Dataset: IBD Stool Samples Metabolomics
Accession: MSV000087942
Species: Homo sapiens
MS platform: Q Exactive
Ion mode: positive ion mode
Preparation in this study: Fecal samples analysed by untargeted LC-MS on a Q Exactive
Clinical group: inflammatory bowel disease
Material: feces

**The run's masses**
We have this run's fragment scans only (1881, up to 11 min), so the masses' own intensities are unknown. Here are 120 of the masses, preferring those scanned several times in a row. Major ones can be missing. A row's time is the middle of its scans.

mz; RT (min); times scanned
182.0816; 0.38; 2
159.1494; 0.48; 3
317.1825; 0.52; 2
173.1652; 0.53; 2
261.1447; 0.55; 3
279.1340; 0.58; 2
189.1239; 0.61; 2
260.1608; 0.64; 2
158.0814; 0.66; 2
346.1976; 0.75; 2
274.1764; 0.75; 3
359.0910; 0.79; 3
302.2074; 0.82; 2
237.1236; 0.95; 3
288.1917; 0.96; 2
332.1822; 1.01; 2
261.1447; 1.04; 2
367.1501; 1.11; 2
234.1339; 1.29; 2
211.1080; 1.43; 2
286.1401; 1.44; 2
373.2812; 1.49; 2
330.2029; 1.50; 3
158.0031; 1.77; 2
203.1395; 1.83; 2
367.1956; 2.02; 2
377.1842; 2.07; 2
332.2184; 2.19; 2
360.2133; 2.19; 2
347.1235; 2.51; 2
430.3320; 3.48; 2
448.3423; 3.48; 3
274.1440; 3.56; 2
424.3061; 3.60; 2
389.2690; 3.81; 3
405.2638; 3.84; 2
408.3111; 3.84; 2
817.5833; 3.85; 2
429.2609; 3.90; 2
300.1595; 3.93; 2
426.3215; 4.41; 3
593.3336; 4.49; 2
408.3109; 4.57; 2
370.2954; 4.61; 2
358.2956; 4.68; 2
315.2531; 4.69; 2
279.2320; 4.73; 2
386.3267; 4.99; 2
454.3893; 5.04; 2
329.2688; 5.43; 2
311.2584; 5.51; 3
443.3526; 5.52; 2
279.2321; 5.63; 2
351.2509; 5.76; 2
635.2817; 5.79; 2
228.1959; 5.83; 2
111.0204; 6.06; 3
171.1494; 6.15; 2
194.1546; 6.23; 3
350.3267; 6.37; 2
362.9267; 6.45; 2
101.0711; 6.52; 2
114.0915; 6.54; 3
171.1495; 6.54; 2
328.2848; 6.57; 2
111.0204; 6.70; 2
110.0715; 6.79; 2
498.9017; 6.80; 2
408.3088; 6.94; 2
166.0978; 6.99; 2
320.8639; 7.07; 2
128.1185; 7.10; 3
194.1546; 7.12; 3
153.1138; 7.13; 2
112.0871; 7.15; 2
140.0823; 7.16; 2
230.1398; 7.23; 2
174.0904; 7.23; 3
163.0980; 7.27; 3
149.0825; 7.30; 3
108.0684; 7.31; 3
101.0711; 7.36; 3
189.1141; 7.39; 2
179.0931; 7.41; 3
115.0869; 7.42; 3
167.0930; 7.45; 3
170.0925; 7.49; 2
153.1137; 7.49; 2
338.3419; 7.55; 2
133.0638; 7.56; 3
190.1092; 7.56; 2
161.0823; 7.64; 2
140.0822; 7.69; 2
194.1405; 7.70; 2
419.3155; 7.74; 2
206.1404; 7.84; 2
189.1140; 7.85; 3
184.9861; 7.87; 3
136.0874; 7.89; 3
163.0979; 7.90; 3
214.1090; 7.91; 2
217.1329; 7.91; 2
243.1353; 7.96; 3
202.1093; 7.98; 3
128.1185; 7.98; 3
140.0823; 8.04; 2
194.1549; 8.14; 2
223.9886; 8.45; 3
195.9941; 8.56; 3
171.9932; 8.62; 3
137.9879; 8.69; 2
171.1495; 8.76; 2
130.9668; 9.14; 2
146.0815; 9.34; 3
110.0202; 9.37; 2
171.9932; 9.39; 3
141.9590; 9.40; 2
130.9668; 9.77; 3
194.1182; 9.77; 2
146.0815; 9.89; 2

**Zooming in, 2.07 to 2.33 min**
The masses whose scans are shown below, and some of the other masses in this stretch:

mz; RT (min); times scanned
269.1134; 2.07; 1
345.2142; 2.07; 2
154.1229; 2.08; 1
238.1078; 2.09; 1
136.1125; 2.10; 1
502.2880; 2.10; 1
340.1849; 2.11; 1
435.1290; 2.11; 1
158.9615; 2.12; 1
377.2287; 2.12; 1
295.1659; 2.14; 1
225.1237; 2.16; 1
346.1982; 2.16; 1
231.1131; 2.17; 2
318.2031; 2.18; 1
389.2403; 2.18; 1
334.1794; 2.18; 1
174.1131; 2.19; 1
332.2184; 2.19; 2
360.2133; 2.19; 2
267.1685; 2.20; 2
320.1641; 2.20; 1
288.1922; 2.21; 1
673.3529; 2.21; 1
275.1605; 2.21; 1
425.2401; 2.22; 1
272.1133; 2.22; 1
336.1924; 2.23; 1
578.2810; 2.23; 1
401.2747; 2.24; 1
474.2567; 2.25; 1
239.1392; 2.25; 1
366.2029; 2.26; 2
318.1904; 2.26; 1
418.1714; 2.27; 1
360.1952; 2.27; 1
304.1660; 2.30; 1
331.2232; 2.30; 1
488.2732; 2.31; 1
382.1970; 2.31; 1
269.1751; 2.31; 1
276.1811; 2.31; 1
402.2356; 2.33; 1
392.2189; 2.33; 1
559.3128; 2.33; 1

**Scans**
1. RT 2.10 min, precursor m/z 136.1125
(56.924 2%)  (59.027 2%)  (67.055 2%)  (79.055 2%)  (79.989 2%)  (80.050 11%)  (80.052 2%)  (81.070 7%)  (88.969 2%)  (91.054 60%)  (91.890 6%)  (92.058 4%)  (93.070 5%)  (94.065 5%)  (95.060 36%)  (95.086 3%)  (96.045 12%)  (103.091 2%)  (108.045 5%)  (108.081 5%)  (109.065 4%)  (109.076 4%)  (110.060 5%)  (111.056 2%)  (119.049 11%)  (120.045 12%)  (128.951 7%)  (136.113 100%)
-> Ion formula C9H14N+; adduct and structure open. May be an in-source fragment.

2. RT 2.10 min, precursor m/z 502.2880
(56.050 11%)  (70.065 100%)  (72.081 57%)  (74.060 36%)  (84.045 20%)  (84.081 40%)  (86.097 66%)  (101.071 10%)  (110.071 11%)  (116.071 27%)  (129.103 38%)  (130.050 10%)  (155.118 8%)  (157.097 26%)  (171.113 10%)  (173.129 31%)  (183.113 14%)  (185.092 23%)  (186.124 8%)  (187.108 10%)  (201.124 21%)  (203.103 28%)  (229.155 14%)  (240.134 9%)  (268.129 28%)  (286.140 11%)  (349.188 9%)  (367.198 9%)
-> Tentative composition C22H40N5O8+.
Fragment ions: 56.050: C3H6N+; 70.065: C4H8N+; 72.081: C4H10N+; 74.060: C3H8NO+; 84.045: C4H6NO+; 84.081: C5H10N+; 86.097: C5H12N+; 101.071: C4H9N2O+; 110.071: C5H8N3+; 116.071: C5H10NO2+; 129.103: C6H13N2O+; 130.050: C5H8NO3+; 155.118: C8H15N2O+; 157.097: C7H13N2O2+; 171.113: C8H15N2O2+; 173.129: C8H17N2O2+; 183.113: C9H15N2O2+; 185.092: C8H13N2O3+; 186.124: C8H16N3O2+; 187.108: C8H15N2O3+; 201.124: C9H17N2O3+; 203.103: C8H15N2O4+; 229.155: C11H21N2O3+; 240.134: C11H18N3O3+; 268.129: C12H18N3O4+; 286.140: C12H20N3O5+; 367.198: C17H27N4O5+

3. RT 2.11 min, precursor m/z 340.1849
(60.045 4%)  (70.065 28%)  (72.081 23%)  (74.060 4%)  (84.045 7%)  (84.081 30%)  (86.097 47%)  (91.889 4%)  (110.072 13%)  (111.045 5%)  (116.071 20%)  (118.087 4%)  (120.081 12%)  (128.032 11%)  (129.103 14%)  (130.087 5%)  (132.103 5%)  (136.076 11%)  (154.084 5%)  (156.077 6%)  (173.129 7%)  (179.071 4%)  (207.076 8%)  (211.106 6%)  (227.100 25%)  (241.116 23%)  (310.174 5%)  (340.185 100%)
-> C14H27N3NaO5+; most likely C14H27N3O5 as [M+Na]+. No structure assigned.
Fragment ions: 60.045: C2H6NO+; 70.065: C4H8N+; 72.081: C4H10N+; 74.060: C3H8NO+; 84.045: C4H6NO+; 84.081: C5H10N+; 86.097: C5H12N+; 110.072: C5H8N3+; 111.045: C6H7O2+; 116.071: C5H10NO2+; 118.087: C5H12NO2+; 120.081: C8H10N+; 128.032: C3H7NNaO3+; 129.103: C6H13N2O+; 130.087: C6H12NO2+; 132.103: C6H14NO2+; 136.076: C8H10NO+; 154.084: C6H13NNaO2+; 156.077: C6H10N3O2+; 173.129: C8H17N2O2+; 179.071: C10H11O3+; 211.106: C8H16N2NaO3+; 227.100: C8H16N2NaO4+; 241.116: C9H18N2NaO4+ loss of C5H9NO; 310.174: C13H25N3NaO4+ loss of CH2O; 340.185: C14H27N3NaO5+ precursor

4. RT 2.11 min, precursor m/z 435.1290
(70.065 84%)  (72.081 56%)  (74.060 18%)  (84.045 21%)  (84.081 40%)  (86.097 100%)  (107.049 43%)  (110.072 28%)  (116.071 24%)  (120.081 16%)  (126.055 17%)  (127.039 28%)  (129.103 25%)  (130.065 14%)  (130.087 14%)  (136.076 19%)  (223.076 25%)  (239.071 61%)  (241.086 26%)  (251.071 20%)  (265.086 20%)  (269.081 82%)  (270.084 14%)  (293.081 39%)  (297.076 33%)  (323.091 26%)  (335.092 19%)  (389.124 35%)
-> Neutral losses: CH2O2 to 389.124. By mass alone: 136.076 C8H10NO+, 130.087 C6H12NO2+, 130.065 C9H8N+, 129.103 C6H13N2O+, 127.039 C6H7O3+, 126.055 C6H8NO2+, 120.081 C8H10N+, 116.071 C5H10NO2+, 110.072 C5H8N3+, 107.049 C7H7O+, 86.097 C5H12N+, 84.081 C5H10N+, 84.045 C4H6NO+, 74.060 C3H8NO+, 72.081 C4H10N+, 70.065 C4H8N+.

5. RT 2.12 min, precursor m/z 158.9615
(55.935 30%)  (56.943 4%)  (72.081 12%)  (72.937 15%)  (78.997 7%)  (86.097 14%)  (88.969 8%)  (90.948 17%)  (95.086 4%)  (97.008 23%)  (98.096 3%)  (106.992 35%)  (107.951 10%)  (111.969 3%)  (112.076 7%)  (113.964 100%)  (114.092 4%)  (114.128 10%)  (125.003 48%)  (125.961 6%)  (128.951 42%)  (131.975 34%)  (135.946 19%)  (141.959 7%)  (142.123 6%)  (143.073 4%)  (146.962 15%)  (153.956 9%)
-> Reads as salt cluster ion.

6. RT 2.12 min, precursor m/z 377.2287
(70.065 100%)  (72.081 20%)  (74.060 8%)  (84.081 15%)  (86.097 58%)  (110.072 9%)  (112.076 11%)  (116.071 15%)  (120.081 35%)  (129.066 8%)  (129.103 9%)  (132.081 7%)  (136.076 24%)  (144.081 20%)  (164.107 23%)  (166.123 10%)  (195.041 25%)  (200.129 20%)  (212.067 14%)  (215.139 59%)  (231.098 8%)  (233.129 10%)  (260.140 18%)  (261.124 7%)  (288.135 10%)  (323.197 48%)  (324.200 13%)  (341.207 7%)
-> Tentative composition C17H33N2O7+. This scan alone may not settle the call.
Fragment ions: 70.065: C4H8N+; 72.081: C4H10N+; 74.060: C3H8NO+; 84.081: C5H10N+; 86.097: C5H12N+; 112.076: C6H10NO+; 116.071: C5H10NO2+; 120.081: C8H10N+; 129.066: C5H9N2O2+; 129.103: C6H13N2O+; 132.081: C9H10N+; 136.076: C8H10NO+; 144.081: C10H10N+; 164.107: C10H14NO+; 166.123: C10H16NO+; 195.041: C8H7N2O4+; 200.129: C10H18NO3+; 215.139: C10H19N2O3+; 231.098: C9H15N2O5+; 261.124: C14H17N2O3+; 323.197: C17H27N2O4+ loss of 3 H2O; 341.207: C17H29N2O5+ loss of 2 H2O

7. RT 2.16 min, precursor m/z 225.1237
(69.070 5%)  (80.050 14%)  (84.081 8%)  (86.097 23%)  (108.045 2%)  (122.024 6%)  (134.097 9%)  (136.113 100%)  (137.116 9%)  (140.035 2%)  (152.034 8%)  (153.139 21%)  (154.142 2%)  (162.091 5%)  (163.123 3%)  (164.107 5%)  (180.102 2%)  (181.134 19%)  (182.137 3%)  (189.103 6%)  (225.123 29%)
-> Ion formula C11H17N2O3+; adduct and structure open.
Fragment ions: 69.070: C5H9+; 80.050: C5H6N+; 84.081: C5H10N+; 86.097: C5H12N+; 122.024: C6H4NO2+; 134.097: C9H12N+ loss of C2H5NO3; 136.113: C9H14N+ loss of C2H3NO3; 152.034: C7H6NO3+ loss of C4H11N; 153.139: C9H17N2+ loss of C2O3; 162.091: C10H12NO+ loss of CH5NO2; 164.107: C10H14NO+ loss of CH3NO2; 181.134: C10H17N2O+ loss of CO2; 189.103: C11H13N2O+ loss of 2 H2O; 225.123: C11H17N2O3+ precursor

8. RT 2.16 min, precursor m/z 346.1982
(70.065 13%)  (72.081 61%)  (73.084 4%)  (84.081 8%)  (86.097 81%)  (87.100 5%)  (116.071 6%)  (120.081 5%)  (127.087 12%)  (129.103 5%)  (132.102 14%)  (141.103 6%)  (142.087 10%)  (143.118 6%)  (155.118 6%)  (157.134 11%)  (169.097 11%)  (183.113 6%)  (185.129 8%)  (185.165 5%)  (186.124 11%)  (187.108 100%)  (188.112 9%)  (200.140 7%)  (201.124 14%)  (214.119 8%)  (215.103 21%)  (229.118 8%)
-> C15H28N3O6+; most likely C15H27N3O6 as [M+H]+. No structure assigned.
Fragment ions: 70.065: C4H8N+; 72.081: C4H10N+; 84.081: C5H10N+; 86.097: C5H12N+; 116.071: C5H10NO2+; 120.081: C8H10N+; 127.087: C6H11N2O+; 129.103: C6H13N2O+; 132.102: C6H14NO2+; 141.103: C7H13N2O+; 142.087: C7H12NO2+; 143.118: C7H15N2O+; 155.118: C8H15N2O+; 157.134: C8H17N2O+; 169.097: C8H13N2O2+; 183.113: C9H15N2O2+; 185.129: C9H17N2O2+; 185.165: C10H21N2O+; 186.124: C8H16N3O2+; 187.108: C8H15N2O3+; 200.140: C9H18N3O2+; 201.124: C9H17N2O3+; 214.119: C9H16N3O3+; 215.103: C9H15N2O4+; 229.118: C10H17N2O4+

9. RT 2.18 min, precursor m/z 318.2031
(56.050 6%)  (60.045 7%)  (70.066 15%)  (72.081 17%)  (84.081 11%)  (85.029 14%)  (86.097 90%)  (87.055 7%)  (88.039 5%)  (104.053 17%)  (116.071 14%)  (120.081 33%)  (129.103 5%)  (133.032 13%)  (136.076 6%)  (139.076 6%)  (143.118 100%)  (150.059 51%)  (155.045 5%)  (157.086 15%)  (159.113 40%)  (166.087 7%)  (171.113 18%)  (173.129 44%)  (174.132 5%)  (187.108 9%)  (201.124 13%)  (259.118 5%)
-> Comes out with scan 3, and together they fit one molecule, C14H27N3O5, as [M+Na]+ there and [M+H]+ here. So this ion is probably C14H28N3O5+.
Fragment ions: 56.050: C3H6N+; 60.045: C2H6NO+; 70.066: C4H8N+; 72.081: C4H10N+; 84.081: C5H10N+; 85.029: C4H5O2+; 86.097: C5H12N+; 87.055: C3H7N2O+; 88.039: C3H6NO2+; 116.071: C5H10NO2+; 120.081: C8H10N+; 129.103: C6H13N2O+; 136.076: C8H10NO+; 139.076: C8H11O2+; 143.118: C7H15N2O+; 155.045: C6H7N2O3+; 157.086: C8H13O3+; 159.113: C7H15N2O2+; 166.087: C9H12NO2+; 171.113: C8H15N2O2+; 173.129: C8H17N2O2+; 187.108: C8H15N2O3+; 201.124: C9H17N2O3+

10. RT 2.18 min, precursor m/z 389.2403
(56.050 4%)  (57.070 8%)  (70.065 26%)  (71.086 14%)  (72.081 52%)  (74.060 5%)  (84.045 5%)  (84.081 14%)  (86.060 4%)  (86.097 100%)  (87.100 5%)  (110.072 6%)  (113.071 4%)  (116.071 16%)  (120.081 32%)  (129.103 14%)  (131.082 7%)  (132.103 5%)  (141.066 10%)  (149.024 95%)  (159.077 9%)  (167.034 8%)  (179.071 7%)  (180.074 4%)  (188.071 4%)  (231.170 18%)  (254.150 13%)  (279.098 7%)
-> C17H33N4O6+; most likely C17H32N4O6 as [M+H]+. No structure assigned.
Fragment ions: 56.050: C3H6N+; 57.070: C4H9+; 70.065: C4H8N+; 71.086: C5H11+; 72.081: C4H10N+; 74.060: C3H8NO+; 84.045: C4H6NO+; 84.081: C5H10N+; 86.060: C4H8NO+; 86.097: C5H12N+; 110.072: C5H8N3+; 113.071: C5H9N2O+; 116.071: C5H10NO2+; 120.081: C8H10N+; 129.103: C6H13N2O+; 131.082: C5H11N2O2+; 132.103: C6H14NO2+; 141.066: C6H9N2O2+; 149.024: C8H5O3+; 159.077: C6H11N2O3+; 167.034: C8H7O4+; 179.071: C10H11O3+; 188.071: C11H10NO2+; 231.170: C11H23N2O3+; 254.150: C12H20N3O3+

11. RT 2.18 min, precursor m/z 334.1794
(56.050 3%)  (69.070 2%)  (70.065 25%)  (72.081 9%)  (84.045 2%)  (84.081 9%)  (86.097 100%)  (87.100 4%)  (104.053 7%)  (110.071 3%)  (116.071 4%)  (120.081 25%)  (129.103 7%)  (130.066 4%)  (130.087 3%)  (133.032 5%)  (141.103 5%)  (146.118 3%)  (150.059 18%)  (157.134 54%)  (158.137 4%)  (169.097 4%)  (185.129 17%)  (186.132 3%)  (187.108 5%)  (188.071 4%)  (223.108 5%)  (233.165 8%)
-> C14H28N3O4S+; most likely C14H27N3O4S as [M+H]+. No structure assigned.
Fragment ions: 70.065: C4H8N+; 72.081: C4H10N+; 84.081: C5H10N+; 86.097: C5H12N+; 104.053: C4H10NS+; 120.081: C8H10N+; 129.103: C6H13N2O+; 133.032: C5H9O2S+; 141.103: C7H13N2O+; 150.059: C5H12NO2S+; 157.134: C8H17N2O+; 185.129: C9H17N2O2+; 187.108: C8H15N2O3+; 223.108: C11H15N2O3+; 233.165: C14H21N2O+

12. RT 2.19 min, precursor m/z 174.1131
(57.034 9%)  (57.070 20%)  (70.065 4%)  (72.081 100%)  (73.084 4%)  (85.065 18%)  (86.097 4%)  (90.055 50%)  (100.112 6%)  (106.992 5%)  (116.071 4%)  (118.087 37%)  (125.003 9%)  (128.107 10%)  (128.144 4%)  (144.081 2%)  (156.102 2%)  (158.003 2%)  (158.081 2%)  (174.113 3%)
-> C8H16NO3+; most likely C8H15NO3 as [M+H]+. No structure assigned.
Fragment ions: 57.034: C3H5O+; 57.070: C4H9+; 70.065: C4H8N+; 72.081: C4H10N+; 85.065: C5H9O+ loss of C3H7NO2; 90.055: C3H8NO2+ loss of C5H8O; 100.112: C6H14N+ loss of C2H2O3; 118.087: C5H12NO2+ loss of C3H4O; 128.107: C7H14NO+ loss of CH2O2; 174.113: C8H16NO3+ precursor

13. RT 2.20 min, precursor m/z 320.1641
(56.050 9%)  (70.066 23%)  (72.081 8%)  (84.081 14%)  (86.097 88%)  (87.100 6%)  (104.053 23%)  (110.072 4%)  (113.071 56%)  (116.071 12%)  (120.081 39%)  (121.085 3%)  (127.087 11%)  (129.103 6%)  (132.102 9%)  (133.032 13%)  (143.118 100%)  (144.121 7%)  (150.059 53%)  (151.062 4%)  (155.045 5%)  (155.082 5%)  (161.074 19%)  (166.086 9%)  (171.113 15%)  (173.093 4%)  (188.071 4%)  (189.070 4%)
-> C13H26N3O4S+; most likely C13H25N3O4S as [M+H]+. No structure assigned. Likely class: Carboxylic acids and derivatives.
Candidates for C13H25N3O4S [M+H]+, with the chance of each: Gly-Leu-Met, CSCCC(NC(=O)C(CC(C)C)NC(=O)CN)C(=O)O 0.21; Gly-Ile-Met, CCC(C)C(NC(=O)CN)C(=O)NC(CCSC)C(=O)O 0.04; not listed 0.75
Fragment ions: 56.050: C3H6N+; 70.066: C4H8N+; 72.081: C4H10N+; 84.081: C5H10N+; 86.097: C5H12N+; 104.053: C4H10NS+; 110.072: C5H8N3+; 113.071: C5H9N2O+; 116.071: C5H10NO2+; 120.081: C8H10N+; 127.087: C6H11N2O+; 129.103: C6H13N2O+; 132.102: C6H14NO2+; 133.032: C5H9O2S+; 143.118: C7H15N2O+; 150.059: C5H12NO2S+; 155.045: C6H7N2O3+; 155.082: C7H11N2O2+; 161.074: C6H13N2OS+; 166.086: C9H12NO2+; 171.113: C8H15N2O2+; 173.093: C7H13N2O3+; 189.070: C7H13N2O2S+

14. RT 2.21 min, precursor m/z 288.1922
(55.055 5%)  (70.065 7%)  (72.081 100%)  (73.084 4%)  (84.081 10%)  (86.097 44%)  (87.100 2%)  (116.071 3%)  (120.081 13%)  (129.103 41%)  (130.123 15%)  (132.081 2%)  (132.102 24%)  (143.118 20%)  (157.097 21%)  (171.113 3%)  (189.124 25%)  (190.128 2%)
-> C13H26N3O4+; most likely C13H25N3O4 as [M+H]+. No structure assigned. Likely class: Polypeptides.
Candidates for C13H25N3O4 [M+H]+, with the chance of each: Val-Gly-Ile, CCC(C)C(NC(=O)CNC(=O)C(N)C(C)C)C(=O)O 0.36; Val-Gly-Leu, CC(C)CC(NC(=O)CNC(=O)C(N)C(C)C)C(=O)O 0.09; not listed 0.55
Fragment ions: 55.055: C4H7+; 70.065: C4H8N+; 72.081: C4H10N+; 84.081: C5H10N+; 86.097: C5H12N+; 120.081: C8H10N+; 129.103: C6H13N2O+; 130.123: C7H16NO+; 132.102: C6H14NO2+; 143.118: C7H15N2O+; 157.097: C7H13N2O2+; 189.124: C8H17N2O3+ loss of C5H9NO

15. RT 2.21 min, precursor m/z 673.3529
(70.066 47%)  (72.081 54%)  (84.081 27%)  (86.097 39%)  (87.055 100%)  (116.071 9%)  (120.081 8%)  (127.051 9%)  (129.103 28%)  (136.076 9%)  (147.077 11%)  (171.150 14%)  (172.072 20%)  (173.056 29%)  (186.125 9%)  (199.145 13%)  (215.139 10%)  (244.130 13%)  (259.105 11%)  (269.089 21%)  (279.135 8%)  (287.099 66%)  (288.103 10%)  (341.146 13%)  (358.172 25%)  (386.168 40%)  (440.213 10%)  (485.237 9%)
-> C28H49N8O11+; most likely C28H48N8O11 as [M+H]+. No structure assigned.
Fragment ions: 70.066: C4H8N+; 72.081: C4H10N+; 84.081: C5H10N+; 86.097: C5H12N+; 87.055: C3H7N2O+; 116.071: C5H10NO2+; 120.081: C8H10N+; 127.051: C5H7N2O2+; 129.103: C6H13N2O+; 136.076: C8H10NO+; 147.077: C5H11N2O3+; 171.150: C9H19N2O+; 172.072: C6H10N3O3+; 173.056: C6H9N2O4+; 186.125: C8H16N3O2+; 199.145: C10H19N2O2+; 215.139: C10H19N2O3+; 244.130: C10H18N3O4+; 440.213: C18H34NO11+; 485.237: C20H33N6O8+

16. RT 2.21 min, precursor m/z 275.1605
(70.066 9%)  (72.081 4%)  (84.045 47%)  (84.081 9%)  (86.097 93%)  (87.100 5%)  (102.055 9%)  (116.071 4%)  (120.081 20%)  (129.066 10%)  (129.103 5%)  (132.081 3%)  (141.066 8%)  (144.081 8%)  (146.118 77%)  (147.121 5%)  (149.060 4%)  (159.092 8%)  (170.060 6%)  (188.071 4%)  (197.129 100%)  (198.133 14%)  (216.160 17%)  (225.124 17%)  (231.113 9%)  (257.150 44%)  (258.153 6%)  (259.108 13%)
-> C12H23N2O5+; most likely C12H22N2O5 as [M+H]+. No structure assigned.
Candidates for C12H22N2O5 [M+H]+, with the chance of each: COC(=O)C(CC(C)C)NC(=O)C(N)CCC(=O)O (in silico) 0.18; not listed 0.82
Fragment ions: 70.066: C4H8N+; 72.081: C4H10N+; 84.045: C4H6NO+; 84.081: C5H10N+; 86.097: C5H12N+; 102.055: C4H8NO2+; 120.081: C8H10N+; 129.066: C5H9N2O2+; 129.103: C6H13N2O+; 141.066: C6H9N2O2+; 144.081: C10H10N+; 146.118: C7H16NO2+; 149.060: C9H9O2+; 159.092: C10H11N2+; 197.129: C10H17N2O2+ loss of C2H6O3; 216.160: C11H22NO3+ loss of CHNO2; 225.124: C11H17N2O3+; 257.150: C12H21N2O4+ loss of H2O

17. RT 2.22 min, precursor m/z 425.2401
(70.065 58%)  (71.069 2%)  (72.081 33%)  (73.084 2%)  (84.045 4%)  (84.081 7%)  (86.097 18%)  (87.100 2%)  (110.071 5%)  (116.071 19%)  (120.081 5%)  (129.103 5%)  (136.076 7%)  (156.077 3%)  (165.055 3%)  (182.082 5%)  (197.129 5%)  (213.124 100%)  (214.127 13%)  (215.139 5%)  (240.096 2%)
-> Ion formula C20H33N4O6+; adduct and structure open. Likely class: Polypeptides.
Fragment ions: 70.065: C4H8N+; 72.081: C4H10N+; 84.081: C5H10N+; 86.097: C5H12N+; 110.071: C5H8N3+; 116.071: C5H10NO2+; 120.081: C8H10N+; 129.103: C6H13N2O+; 136.076: C8H10NO+; 182.082: C9H12NO3+; 197.129: C10H17N2O2+; 213.124: C10H17N2O3+; 215.139: C10H19N2O3+

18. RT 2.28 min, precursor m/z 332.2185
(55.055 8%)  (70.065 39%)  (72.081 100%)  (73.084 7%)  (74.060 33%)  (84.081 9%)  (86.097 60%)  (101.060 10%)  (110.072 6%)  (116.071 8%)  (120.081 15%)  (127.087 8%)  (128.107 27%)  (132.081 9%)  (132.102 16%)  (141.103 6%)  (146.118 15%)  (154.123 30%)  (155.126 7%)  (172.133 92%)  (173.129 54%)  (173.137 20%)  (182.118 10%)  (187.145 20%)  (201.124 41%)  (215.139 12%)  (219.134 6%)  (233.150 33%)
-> C15H30N3O5+; most likely C15H29N3O5 as [M+H]+. No structure assigned.
Fragment ions: 55.055: C4H7+; 70.065: C4H8N+; 72.081: C4H10N+; 74.060: C3H8NO+; 84.081: C5H10N+; 86.097: C5H12N+; 101.060: C5H9O2+; 110.072: C5H8N3+; 116.071: C5H10NO2+; 120.081: C8H10N+; 127.087: C6H11N2O+; 128.107: C7H14NO+; 132.081: C9H10N+; 132.102: C6H14NO2+; 141.103: C7H13N2O+; 146.118: C7H16NO2+; 154.123: C9H16NO+; 172.133: C9H18NO2+; 173.129: C8H17N2O2+; 182.118: C10H16NO2+; 187.145: C9H19N2O2+; 201.124: C9H17N2O3+; 215.139: C10H19N2O3+; 219.134: C9H19N2O4+; 233.150: C10H21N2O4+ loss of C5H9NO

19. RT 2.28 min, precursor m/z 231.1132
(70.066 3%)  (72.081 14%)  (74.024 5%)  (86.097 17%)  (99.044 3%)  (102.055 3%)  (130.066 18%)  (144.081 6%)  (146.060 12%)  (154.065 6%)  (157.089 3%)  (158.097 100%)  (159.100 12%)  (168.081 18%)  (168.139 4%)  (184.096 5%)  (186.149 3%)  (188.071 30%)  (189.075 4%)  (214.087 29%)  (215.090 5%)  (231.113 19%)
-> [M+H]+, C13H14N2O2, CC1NC(C(=O)O)Cc2c1[nH]c1ccccc21, Tetrahydroharman-3-carboxylic acid [level 2].
Fragment ions: 74.024: C2H4NO2+; 102.055: C4H8NO2+; 130.066: C9H8N+ indolylmethyl (quinolinium); 144.081: C10H10N+ loss of C3H5NO2; 146.060: C9H8NO+ loss of C4H7NO; 154.065: C11H8N+ loss of C2H7NO2; 158.097: C11H12N+ loss of C2H3NO2; 168.081: C12H10N+ loss of CH5NO2; 188.071: C11H10NO2+ loss of C2H5N; 214.087: C13H12NO2+ loss of NH3; 231.113: C13H15N2O2+ precursor

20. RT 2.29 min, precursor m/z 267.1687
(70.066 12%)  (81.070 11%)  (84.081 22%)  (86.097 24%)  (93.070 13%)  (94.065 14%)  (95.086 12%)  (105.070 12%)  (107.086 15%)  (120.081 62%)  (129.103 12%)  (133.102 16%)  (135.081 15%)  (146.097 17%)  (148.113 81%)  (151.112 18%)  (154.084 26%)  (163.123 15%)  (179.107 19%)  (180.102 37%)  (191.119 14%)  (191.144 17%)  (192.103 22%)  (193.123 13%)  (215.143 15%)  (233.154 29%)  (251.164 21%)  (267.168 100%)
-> Ion formula C12H24N2NaO3+; adduct and structure open. This scan alone may not settle the call.
Candidates for C12H24N2O3 [M+Na]+, with the chance of each: Leucylleucine, CC(C)CC(N)C(=O)NC(CC(C)C)C(=O)O 0.11; H-Ile-Leu-OH, CCC(C)C(N)C(=O)NC(CC(C)C)C(=O)O 0.08; Isoleucylisoleucine, CCC(C)C(N)C(=O)NC(C(=O)O)C(C)CC 0.05; H-Leu-Ile-OH, CCC(C)C(NC(=O)C(N)CC(C)C)C(=O)O 0.03; not listed 0.73
Fragment ions: 70.066: C4H8N+; 81.070: C6H9+; 84.081: C5H10N+; 86.097: C5H12N+; 93.070: C7H9+; 94.065: C6H8N+; 95.086: C7H11+; 105.070: C8H9+; 107.086: C8H11+; 120.081: C8H10N+; 129.103: C6H13N2O+; 133.102: C10H13+; 135.081: C9H11O+; 146.097: C10H12N+; 148.113: C10H14N+; 151.112: C10H15O+; 154.084: C6H13NNaO2+; 163.123: C10H15N2+; 179.107: C11H15O2+; 180.102: C10H14NO2+; 193.123: C12H17O2+; 267.168: C12H24N2NaO3+ precursor

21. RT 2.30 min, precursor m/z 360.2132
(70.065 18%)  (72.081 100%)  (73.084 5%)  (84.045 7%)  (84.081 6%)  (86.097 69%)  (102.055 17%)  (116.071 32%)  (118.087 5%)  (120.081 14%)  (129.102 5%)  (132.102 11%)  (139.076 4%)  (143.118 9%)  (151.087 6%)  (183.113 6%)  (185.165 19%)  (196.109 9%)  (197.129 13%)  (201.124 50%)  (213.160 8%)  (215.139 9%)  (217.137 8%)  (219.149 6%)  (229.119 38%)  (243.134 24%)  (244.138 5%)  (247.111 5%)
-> C16H30N3O6+; most likely C16H29N3O6 as [M+H]+. No structure assigned.
Candidates for C16H29N3O6 [M+H]+, with the chance of each: Val-Glu-Ile, CCC(C)C(NC(=O)C(CCC(=O)O)NC(=O)C(N)C(C)C)C(=O)O 0.07; Glu-Val-Ile, CCC(C)C(NC(=O)C(NC(=O)C(N)CCC(=O)O)C(C)C)C(=O)O 0.03; not listed 0.90
Fragment ions: 70.065: C4H8N+; 72.081: C4H10N+; 84.045: C4H6NO+; 84.081: C5H10N+; 86.097: C5H12N+; 102.055: C4H8NO2+; 116.071: C5H10NO2+; 118.087: C5H12NO2+; 120.081: C8H10N+; 129.102: C6H13N2O+; 132.102: C6H14NO2+; 139.076: C8H11O2+; 143.118: C7H15N2O+; 151.087: C8H11N2O+; 183.113: C9H15N2O2+; 185.165: C10H21N2O+; 196.109: C9H14N3O2+; 197.129: C10H17N2O2+; 201.124: C9H17N2O3+; 213.160: C11H21N2O2+; 215.139: C10H19N2O3+; 219.149: C13H19N2O+; 229.119: C10H17N2O4+; 243.134: C11H19N2O4+

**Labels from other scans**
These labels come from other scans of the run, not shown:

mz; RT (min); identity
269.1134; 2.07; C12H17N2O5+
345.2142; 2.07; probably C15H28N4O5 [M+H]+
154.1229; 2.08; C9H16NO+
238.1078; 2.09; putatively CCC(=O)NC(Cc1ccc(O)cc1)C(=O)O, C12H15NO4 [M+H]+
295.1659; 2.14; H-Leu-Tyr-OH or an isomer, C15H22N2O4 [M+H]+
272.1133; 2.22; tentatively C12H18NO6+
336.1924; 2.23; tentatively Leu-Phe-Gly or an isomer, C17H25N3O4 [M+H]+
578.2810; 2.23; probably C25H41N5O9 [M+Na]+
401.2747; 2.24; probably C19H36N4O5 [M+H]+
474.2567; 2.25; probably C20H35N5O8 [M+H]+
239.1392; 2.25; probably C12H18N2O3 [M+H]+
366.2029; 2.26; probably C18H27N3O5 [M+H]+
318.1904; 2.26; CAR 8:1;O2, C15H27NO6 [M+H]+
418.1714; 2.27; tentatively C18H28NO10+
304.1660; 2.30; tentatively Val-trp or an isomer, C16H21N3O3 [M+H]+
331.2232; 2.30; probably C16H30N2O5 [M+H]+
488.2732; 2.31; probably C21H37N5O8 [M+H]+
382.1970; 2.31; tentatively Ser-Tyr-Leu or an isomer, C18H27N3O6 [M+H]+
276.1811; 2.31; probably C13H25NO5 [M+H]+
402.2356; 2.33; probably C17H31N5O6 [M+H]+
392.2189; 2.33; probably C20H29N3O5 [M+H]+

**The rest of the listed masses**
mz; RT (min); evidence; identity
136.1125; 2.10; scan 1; probably C9H14N+
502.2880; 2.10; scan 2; tentatively C22H40N5O8+
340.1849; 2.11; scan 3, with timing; probably [M+Na]+ of the molecule that gives 318.2031 (C14H27N3O5)
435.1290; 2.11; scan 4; unknown
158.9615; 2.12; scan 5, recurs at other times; probably a salt cluster ion (perhaps background, or a peak's tail)
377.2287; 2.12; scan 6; tentatively C17H33N2O7+
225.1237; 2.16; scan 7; C11H17N2O3+
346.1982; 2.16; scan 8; probably C15H27N3O6 [M+H]+
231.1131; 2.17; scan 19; putatively Tetrahydroharman-3-carboxylic acid, C13H14N2O2 [M+H]+
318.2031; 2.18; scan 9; probably C14H27N3O5 [M+H]+
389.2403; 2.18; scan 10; probably C17H32N4O6 [M+H]+
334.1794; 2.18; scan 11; probably C14H27N3O4S [M+H]+
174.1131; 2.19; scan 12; probably C8H15NO3 [M+H]+
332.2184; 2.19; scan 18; probably C15H29N3O5 [M+H]+
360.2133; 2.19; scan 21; probably C16H29N3O6 [M+H]+
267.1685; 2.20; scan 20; probably C12H24N2NaO3+
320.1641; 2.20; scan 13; probably C13H25N3O4S [M+H]+
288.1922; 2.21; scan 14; probably C13H25N3O4 [M+H]+
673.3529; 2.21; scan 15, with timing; probably C28H48N8O11 [M+H]+, though it may just be [2M+K]+ of the molecule that gives 318.2031 (C14H27N3O5)
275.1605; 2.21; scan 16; probably C12H22N2O5 [M+H]+
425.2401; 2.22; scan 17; C20H33N4O6+
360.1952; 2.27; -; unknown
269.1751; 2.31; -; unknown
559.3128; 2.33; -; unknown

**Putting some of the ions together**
- At 2.18 min, 2 masses probably come from one molecule, C14H27N3O5: 318.2031 [M+H]+ and 340.1849 [M+Na]+.